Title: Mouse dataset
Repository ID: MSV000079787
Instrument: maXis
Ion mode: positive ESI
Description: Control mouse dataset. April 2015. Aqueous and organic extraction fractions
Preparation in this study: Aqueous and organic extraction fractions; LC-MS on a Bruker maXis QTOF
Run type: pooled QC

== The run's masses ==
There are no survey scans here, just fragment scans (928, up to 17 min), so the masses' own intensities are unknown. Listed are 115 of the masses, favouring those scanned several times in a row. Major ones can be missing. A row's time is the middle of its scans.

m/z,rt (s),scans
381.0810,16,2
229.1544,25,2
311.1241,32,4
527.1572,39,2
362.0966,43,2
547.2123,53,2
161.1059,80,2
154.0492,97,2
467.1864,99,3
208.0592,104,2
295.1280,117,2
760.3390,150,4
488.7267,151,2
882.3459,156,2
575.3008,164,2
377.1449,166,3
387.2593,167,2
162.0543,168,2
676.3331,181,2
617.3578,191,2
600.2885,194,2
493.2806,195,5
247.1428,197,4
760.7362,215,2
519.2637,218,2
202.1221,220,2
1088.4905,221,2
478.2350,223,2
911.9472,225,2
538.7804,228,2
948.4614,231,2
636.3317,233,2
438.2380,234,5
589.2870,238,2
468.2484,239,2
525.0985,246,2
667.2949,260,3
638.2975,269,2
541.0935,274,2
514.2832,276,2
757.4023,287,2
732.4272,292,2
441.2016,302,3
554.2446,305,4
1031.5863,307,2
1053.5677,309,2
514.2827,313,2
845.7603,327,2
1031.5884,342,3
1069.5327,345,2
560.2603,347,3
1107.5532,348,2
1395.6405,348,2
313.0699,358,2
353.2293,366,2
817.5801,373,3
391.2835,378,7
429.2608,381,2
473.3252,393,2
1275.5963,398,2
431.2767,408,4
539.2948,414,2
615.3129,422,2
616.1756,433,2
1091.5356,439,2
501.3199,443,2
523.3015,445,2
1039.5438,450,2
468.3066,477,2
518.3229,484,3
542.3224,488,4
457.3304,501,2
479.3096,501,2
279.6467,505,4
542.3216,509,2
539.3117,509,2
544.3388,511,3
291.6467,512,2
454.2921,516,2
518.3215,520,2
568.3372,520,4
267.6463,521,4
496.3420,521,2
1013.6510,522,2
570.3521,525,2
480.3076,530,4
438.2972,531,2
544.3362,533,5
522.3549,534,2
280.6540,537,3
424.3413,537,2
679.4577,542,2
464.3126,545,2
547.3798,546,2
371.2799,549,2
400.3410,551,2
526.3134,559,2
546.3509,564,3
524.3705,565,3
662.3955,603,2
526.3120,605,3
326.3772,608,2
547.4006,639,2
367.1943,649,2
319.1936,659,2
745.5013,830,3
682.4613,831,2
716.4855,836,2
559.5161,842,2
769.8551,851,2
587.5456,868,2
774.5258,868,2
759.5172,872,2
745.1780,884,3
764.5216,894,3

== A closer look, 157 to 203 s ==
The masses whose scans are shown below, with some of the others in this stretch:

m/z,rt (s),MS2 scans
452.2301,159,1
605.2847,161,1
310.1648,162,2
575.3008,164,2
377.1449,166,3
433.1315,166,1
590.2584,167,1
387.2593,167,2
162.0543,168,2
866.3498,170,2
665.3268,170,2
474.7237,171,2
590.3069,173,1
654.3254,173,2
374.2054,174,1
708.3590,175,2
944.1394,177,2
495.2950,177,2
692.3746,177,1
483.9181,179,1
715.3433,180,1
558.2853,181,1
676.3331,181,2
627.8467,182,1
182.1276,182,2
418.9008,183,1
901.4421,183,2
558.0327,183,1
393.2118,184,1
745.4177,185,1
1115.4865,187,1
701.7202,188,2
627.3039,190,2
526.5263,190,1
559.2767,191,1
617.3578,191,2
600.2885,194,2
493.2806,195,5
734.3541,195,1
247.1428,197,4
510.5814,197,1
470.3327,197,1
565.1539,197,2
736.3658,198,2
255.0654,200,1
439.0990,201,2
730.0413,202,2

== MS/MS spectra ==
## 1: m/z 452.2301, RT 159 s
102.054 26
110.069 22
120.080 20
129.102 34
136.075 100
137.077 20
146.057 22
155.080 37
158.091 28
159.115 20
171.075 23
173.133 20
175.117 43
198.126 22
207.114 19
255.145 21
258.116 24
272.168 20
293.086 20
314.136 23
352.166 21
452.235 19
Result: Mass differences fit C6H12O6 to 272.168. Fragments with one fitting formula: 171.075 C7H11N2O3+, 136.075 C8H10NO+, 129.102 C6H13N2O+, 120.080 C8H10N+, 102.054 C4H8NO2+. Commonly read as 136.075 (tyrosine immonium), 120.080 (phenylalanine immonium), though other structures fit.

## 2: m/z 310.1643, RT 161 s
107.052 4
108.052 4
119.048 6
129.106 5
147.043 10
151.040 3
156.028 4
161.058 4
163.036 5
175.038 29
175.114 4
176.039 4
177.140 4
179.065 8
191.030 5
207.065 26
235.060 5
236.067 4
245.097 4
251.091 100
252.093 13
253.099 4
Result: Best ion formula, uncertain: C16H24NO5+. This spectrum alone may not be enough to confirm it.
Assigned peaks:
119.048 C8H7O+
147.043 C9H7O2+
207.065 C11H11O4+
251.091 C13H15O5+

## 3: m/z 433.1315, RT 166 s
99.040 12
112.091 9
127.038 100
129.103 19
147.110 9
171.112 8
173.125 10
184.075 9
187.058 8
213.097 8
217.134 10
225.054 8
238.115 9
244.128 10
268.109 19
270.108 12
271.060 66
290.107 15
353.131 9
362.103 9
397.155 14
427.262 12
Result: Mass differences fit HCl to 397.155. Fragments with one fitting formula: 129.103 C6H13N2O+.

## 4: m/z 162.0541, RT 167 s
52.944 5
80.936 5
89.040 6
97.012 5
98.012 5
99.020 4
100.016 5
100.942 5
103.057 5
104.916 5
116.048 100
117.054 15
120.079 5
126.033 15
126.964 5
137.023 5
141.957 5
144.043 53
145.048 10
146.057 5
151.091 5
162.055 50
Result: Ion C9H8NO2+, likely [M+H]+ of C9H7NO2; structure open.
Assigned peaks:
116.048 C8H6N+
162.055 C9H8NO2+ (precursor)
Candidates for C9H7NO2 [M+H]+, with the chance of each:
2,8-Quinolinediol, O=c1ccc2cccc(O)c2[nH]1, p=0.17
quinoline-2,6-diol, Oc1ccc2nc(O)ccc2c1, p=0.06
Quinoline-4,8-diol, Oc1ccnc2c(O)cccc12, p=0.05
other, p=0.72

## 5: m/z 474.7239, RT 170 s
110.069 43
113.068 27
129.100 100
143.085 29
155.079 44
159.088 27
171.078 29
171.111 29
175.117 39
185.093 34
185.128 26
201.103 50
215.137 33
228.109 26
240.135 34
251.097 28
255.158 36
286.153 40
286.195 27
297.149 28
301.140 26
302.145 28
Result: Fragments with one fitting formula: 143.085 C11H11+.

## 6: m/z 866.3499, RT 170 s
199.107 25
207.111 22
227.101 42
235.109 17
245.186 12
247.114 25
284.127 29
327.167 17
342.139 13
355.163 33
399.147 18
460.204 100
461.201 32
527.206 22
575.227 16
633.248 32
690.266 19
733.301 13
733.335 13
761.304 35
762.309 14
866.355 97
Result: Best ion formula, uncertain: C36H52N9O16+.
Assigned peaks:
199.107 C9H15N2O3+
207.111 C11H15N2O2+
227.101 C10H15N2O4+
235.109 C15H13N3+•
245.186 C12H25N2O3+
247.114 C7H15N6O4+
284.127 C17H18NO3+
866.355 C36H52N9O16+ (precursor)
Candidates for C36H51N9O16 [M+H]+, with the chance of each:
CC(NC(=O)CNC(=O)C(CCC(=O)O)NC(=O)C1CCCN1C(=O)C(CC(=O)O)NC(=O)CNC(=O)C(C)NC(=O)C(N)Cc1ccc(O)cc1)C(=O)NC(CO)C(=O)O (in silico), p=0.12
other, p=0.88

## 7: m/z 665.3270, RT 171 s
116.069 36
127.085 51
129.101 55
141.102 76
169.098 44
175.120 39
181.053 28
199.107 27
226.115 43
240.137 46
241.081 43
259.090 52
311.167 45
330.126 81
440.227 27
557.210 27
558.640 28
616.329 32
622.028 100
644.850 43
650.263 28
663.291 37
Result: Unassigned.

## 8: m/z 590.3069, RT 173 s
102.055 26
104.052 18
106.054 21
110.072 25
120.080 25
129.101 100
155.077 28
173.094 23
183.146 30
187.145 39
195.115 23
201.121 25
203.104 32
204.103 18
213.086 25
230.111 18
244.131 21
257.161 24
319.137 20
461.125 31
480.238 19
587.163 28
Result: Fragments with one fitting formula: 120.080 C8H10N+, 102.055 C4H8NO2+. Commonly read as 120.080 (phenylalanine immonium), though other structures fit.

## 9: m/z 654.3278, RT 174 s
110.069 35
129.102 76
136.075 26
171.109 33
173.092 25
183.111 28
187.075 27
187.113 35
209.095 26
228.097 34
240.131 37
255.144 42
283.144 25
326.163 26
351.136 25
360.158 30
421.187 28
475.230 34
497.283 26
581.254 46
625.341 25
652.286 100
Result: Fragments with one fitting formula: 129.102 C6H13N2O+.

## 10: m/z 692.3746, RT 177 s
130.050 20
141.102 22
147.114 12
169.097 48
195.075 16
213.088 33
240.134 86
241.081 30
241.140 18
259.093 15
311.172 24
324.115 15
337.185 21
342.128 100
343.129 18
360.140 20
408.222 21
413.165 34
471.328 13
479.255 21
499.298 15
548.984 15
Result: Fragments with one fitting formula: 130.050 C5H8NO3+.

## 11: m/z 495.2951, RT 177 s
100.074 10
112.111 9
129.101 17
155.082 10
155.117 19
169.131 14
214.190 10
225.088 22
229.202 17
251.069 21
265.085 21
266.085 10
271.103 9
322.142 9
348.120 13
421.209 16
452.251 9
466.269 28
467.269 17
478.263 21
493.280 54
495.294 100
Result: Ion C28H39N4O4+, likely [M+H]+ of C28H38N4O4; structure open. This scan alone may not settle the call.
Assigned peaks:
112.111 C7H14N+
155.117 C8H15N2O+
214.190 C11H24N3O+
225.088 C13H11N3O+•
229.202 C11H25N4O+
251.069 C16H11O3+
265.085 C17H13O3+
322.142 C20H20NO3+
421.209 C25H29N2O4+
452.251 C26H34N3O4+
466.269 C27H36N3O4+
495.294 C28H39N4O4+ (precursor)
Candidates for C28H38N4O4 [M+H]+, with the chance of each:
O=C1CC2NCCCNCCCCN(CCCN1)C(=O)CCc1ccc(O)c(c1)Oc1ccc2cc1 (in silico), p=0.11
O=C1CC2NCCCNCCCCN(CCCN1)C(=O)C(Cc1ccc(O)cc1)c1cc2ccc1O (in silico), p=0.03
other, p=0.86

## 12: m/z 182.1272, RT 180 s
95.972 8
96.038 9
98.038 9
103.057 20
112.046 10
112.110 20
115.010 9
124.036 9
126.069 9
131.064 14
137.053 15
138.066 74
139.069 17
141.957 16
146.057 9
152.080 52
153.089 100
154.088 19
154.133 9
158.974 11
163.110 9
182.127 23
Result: Best ion formula, uncertain: C9H16N3O+. This scan alone may not settle the call.
Assigned peaks:
138.066 C6H8N3O+
152.080 C7H10N3O+
153.089 C7H11N3O+•
154.133 C8H16N3+
182.127 C9H16N3O+ (precursor)

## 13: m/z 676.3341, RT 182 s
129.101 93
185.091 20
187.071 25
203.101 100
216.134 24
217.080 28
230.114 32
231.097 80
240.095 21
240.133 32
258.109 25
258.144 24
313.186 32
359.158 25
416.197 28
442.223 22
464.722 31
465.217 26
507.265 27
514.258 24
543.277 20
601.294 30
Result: Not annotated.

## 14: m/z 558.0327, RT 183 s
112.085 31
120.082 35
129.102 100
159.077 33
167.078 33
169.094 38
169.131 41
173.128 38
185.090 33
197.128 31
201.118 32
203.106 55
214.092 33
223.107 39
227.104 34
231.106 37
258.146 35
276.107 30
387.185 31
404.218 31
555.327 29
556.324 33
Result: Fragments with one fitting formula: 129.102 C6H13N2O+.

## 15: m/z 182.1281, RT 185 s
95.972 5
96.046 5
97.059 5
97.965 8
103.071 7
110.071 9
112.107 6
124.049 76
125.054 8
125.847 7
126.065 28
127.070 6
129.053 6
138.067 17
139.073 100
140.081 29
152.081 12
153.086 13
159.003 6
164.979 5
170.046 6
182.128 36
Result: Best ion formula, uncertain: C9H16N3O+. This spectrum alone may not be enough to confirm it.
Assigned peaks:
110.071 C5H8N3+
124.049 C5H6N3O+
126.065 C5H8N3O+
139.073 C6H9N3O+•
140.081 C6H10N3O+
152.081 C7H10N3O+
182.128 C9H16N3O+ (precursor)

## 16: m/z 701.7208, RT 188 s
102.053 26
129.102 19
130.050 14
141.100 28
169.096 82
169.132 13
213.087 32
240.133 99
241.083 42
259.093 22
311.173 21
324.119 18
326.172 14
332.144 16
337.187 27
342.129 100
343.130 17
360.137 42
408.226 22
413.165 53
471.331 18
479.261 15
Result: Fragments with one fitting formula: 130.050 C5H8NO3+.

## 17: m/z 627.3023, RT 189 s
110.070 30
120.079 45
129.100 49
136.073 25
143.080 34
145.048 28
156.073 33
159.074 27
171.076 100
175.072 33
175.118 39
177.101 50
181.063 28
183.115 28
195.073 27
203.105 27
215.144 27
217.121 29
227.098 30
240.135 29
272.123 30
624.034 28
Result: Fragments with one fitting formula: 171.076 C7H11N2O3+, 110.070 C5H8N3+. Commonly read as 110.070 (histidine immonium), though other structures fit.

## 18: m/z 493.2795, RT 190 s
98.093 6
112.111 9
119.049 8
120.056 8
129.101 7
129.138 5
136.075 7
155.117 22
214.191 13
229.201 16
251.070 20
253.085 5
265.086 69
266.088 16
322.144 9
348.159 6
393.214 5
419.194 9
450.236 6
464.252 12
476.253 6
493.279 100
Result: Ion C28H37N4O4+, likely [M+H]+ of C28H36N4O4; structure open.
Assigned peaks:
112.111 C7H14N+
119.049 C8H7O+
120.056 C6H6N3+
129.138 C7H17N2+
136.075 C8H10NO+
155.117 C8H15N2O+
214.191 C11H24N3O+
229.201 C11H25N4O+
251.070 C16H11O3+
253.085 C16H13O3+
265.086 C17H13O3+
322.144 C20H20NO3+
348.159 C22H22NO3+
393.214 C24H29N2O3+
419.194 C25H27N2O4+
450.236 C26H32N3O4+
464.252 C27H34N3O4+
476.253 C28H34N3O4+
493.279 C28H37N4O4+ (precursor)
Candidates for C28H36N4O4 [M+H]+, with the chance of each:
O=C1C2c3cc(ccc3OC2c2ccc(O)cc2)C2CC(O)=NCCCN1CCCCNCCCN2, p=0.27
O=C1CC2NCCCNCCCCN(CCCN1)C(=O)C=Cc1ccc(O)c(c1)Oc1ccc2cc1, p=0.15
O=C1CC2NCCCNCCCCN(CCCN1)C(=O)C1c3c(cccc32)OC1c1ccc(O)cc1, p=0.14
other, p=0.44

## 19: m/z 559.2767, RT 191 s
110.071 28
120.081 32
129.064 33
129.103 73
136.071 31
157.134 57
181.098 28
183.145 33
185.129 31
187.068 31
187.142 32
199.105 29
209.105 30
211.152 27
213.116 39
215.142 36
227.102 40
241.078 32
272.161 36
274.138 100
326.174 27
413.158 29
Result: Fragments with one fitting formula: 129.103 C6H13N2O+, 120.081 C8H10N+. Commonly read as 120.081 (phenylalanine immonium), though other structures fit.

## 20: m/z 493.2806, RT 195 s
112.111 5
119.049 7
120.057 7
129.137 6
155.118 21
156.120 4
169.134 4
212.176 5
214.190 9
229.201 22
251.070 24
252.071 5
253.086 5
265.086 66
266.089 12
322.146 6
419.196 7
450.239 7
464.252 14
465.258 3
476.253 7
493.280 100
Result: Tentatively O=C1C2c3cc(ccc3OC2c2ccc(O)cc2)C2CC(O)=NCCCN1CCCCNCCCN2 or a related isomer (C28H36N4O4, [M+H]+).
Assigned peaks:
112.111 C7H14N+
119.049 C8H7O+
120.057 C8H8O+•
129.137 C7H17N2+
155.118 C8H15N2O+
212.176 C11H22N3O+
214.190 C11H24N3O+
229.201 C11H25N4O+
251.070 C16H11O3+
253.086 C16H13O3+
265.086 C17H13O3+
419.196 C25H27N2O4+
450.239 C26H32N3O4+
464.252 C27H34N3O4+
476.253 C28H34N3O4+
493.280 C28H37N4O4+ (precursor)
Candidates for C28H36N4O4 [M+H]+, with the chance of each:
O=C1C2c3cc(ccc3OC2c2ccc(O)cc2)C2CC(O)=NCCCN1CCCCNCCCN2, p=0.35
O=C1CC2NCCCNCCCCN(CCCN1)C(=O)C=Cc1ccc(O)c(c1)Oc1ccc2cc1, p=0.12
O=C1CC2NCCCNCCCCN(CCCN1)C(=O)C1c3c(cccc32)OC1c1ccc(O)cc1, p=0.11
O=C1CC2NCCCCNCCCN(CCCN1)C(=O)C1c3cc2ccc3OC1c1ccc(O)cc1, p=0.06
other, p=0.36

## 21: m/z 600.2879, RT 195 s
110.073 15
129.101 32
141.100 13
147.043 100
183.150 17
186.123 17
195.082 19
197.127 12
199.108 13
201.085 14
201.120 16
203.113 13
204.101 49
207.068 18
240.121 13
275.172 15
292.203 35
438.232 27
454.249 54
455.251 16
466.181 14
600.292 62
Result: Ion C31H42N3O9+, likely [M+H]+ of C31H41N3O9; structure open. This scan alone may not settle the call.
Assigned peaks:
129.101 C6H13N2O+
147.043 C9H7O2+
186.123 C8H16N3O2+
197.127 C10H17N2O2+
199.108 C9H15N2O3+
204.101 C12H14NO2+
207.068 C14H9NO+•
240.121 C12H18NO4+
438.232 C22H34N2O7+•
454.249 C29H32N3O2+
466.181 C21H28N3O9+
600.292 C31H42N3O9+ (precursor)
Candidates for C31H41N3O9 [M+H]+, with the chance of each:
O=C(C=Cc1ccc(O)cc1)NCCCCNCCCNC(=O)C=Cc1ccc(OC2OC(CO)C(O)C(O)C2O)cc1 (in silico), p=0.08
NCCCNCCCC(C(=O)C=Cc1ccc(O)cc1)N(C(=O)C=Cc1ccc(O)cc1)C1OC(CO)C(O)C(O)C1O, p=0.05
other, p=0.87

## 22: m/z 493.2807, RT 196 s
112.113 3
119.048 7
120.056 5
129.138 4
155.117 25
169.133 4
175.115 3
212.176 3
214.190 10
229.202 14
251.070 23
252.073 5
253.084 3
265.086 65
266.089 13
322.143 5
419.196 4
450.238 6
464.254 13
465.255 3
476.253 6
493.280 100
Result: Tentatively O=C1C2c3cc(ccc3OC2c2ccc(O)cc2)C2CC(O)=NCCCN1CCCCNCCCN2 or a related isomer (C28H36N4O4, [M+H]+).
Assigned peaks:
119.048 C8H7O+
129.138 C7H17N2+
155.117 C8H15N2O+
169.133 C9H17N2O+
212.176 C11H22N3O+
214.190 C11H24N3O+
229.202 C11H25N4O+
251.070 C16H11O3+
265.086 C17H13O3+
322.143 C20H20NO3+
419.196 C25H27N2O4+
450.238 C26H32N3O4+
464.254 C27H34N3O4+
476.253 C28H34N3O4+
493.280 C28H37N4O4+ (precursor)
Candidates for C28H36N4O4 [M+H]+, with the chance of each:
O=C1C2c3cc(ccc3OC2c2ccc(O)cc2)C2CC(O)=NCCCN1CCCCNCCCN2, p=0.35
O=C1CC2NCCCNCCCCN(CCCN1)C(=O)C=Cc1ccc(O)c(c1)Oc1ccc2cc1, p=0.12
O=C1CC2NCCCNCCCCN(CCCN1)C(=O)C1c3c(cccc32)OC1c1ccc(O)cc1, p=0.11
O=C1CC2NCCCCNCCCN(CCCN1)C(=O)C1c3cc2ccc3OC1c1ccc(O)cc1, p=0.06
other, p=0.36

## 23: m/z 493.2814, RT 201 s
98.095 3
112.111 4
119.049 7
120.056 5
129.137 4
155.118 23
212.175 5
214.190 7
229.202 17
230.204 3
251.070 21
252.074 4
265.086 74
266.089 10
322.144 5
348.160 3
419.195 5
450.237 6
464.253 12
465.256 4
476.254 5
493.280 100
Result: Tentatively O=C1C2c3cc(ccc3OC2c2ccc(O)cc2)C2CC(O)=NCCCN1CCCCNCCCN2 or a related isomer (C28H36N4O4, [M+H]+).
Assigned peaks:
112.111 C7H14N+
119.049 C8H7O+
120.056 C6H6N3+
155.118 C8H15N2O+
212.175 C11H22N3O+
214.190 C11H24N3O+
229.202 C11H25N4O+
251.070 C16H11O3+
265.086 C17H13O3+
322.144 C20H20NO3+
348.160 C22H22NO3+
419.195 C25H27N2O4+
450.237 C26H32N3O4+
464.253 C27H34N3O4+
476.254 C28H34N3O4+
493.280 C28H37N4O4+ (precursor)
Candidates for C28H36N4O4 [M+H]+, with the chance of each:
O=C1C2c3cc(ccc3OC2c2ccc(O)cc2)C2CC(O)=NCCCN1CCCCNCCCN2, p=0.35
O=C1CC2NCCCNCCCCN(CCCN1)C(=O)C=Cc1ccc(O)c(c1)Oc1ccc2cc1, p=0.12
O=C1CC2NCCCNCCCCN(CCCN1)C(=O)C1c3c(cccc32)OC1c1ccc(O)cc1, p=0.11
O=C1CC2NCCCCNCCCN(CCCN1)C(=O)C1c3cc2ccc3OC1c1ccc(O)cc1, p=0.06
other, p=0.36

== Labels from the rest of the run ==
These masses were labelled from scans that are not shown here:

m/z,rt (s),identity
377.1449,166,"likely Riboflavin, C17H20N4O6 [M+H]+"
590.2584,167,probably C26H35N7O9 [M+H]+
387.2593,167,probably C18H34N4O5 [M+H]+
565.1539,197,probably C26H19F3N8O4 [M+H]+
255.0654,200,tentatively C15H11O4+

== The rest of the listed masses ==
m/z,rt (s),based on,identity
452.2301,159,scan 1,unassigned
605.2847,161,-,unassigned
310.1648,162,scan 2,tentatively C16H24NO5+
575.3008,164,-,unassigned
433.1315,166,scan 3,unassigned
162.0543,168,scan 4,probably C9H7NO2 [M+H]+
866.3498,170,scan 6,tentatively C36H52N9O16+
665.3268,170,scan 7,unassigned
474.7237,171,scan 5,unassigned
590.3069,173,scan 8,unassigned
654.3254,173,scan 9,unassigned
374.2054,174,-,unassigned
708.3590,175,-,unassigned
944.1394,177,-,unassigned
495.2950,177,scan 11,probably C28H38N4O4 [M+H]+
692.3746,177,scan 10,unassigned
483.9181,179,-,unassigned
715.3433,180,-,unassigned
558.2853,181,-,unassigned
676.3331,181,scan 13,unassigned
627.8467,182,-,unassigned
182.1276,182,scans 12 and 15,tentatively C9H16N3O+
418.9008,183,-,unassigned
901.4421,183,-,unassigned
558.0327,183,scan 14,unassigned
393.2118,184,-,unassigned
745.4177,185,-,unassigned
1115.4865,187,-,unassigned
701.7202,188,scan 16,unassigned
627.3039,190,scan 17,unassigned
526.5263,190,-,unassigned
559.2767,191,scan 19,unassigned
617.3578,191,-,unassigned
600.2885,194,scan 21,probably C31H41N3O9 [M+H]+
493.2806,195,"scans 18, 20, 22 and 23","tentatively O=C1C2c3cc(ccc3OC2c2ccc(O)cc2)C2CC(O)=NCCCN1CCCCNCCCN2 or an isomer, C28H36N4O4 [M+H]+"
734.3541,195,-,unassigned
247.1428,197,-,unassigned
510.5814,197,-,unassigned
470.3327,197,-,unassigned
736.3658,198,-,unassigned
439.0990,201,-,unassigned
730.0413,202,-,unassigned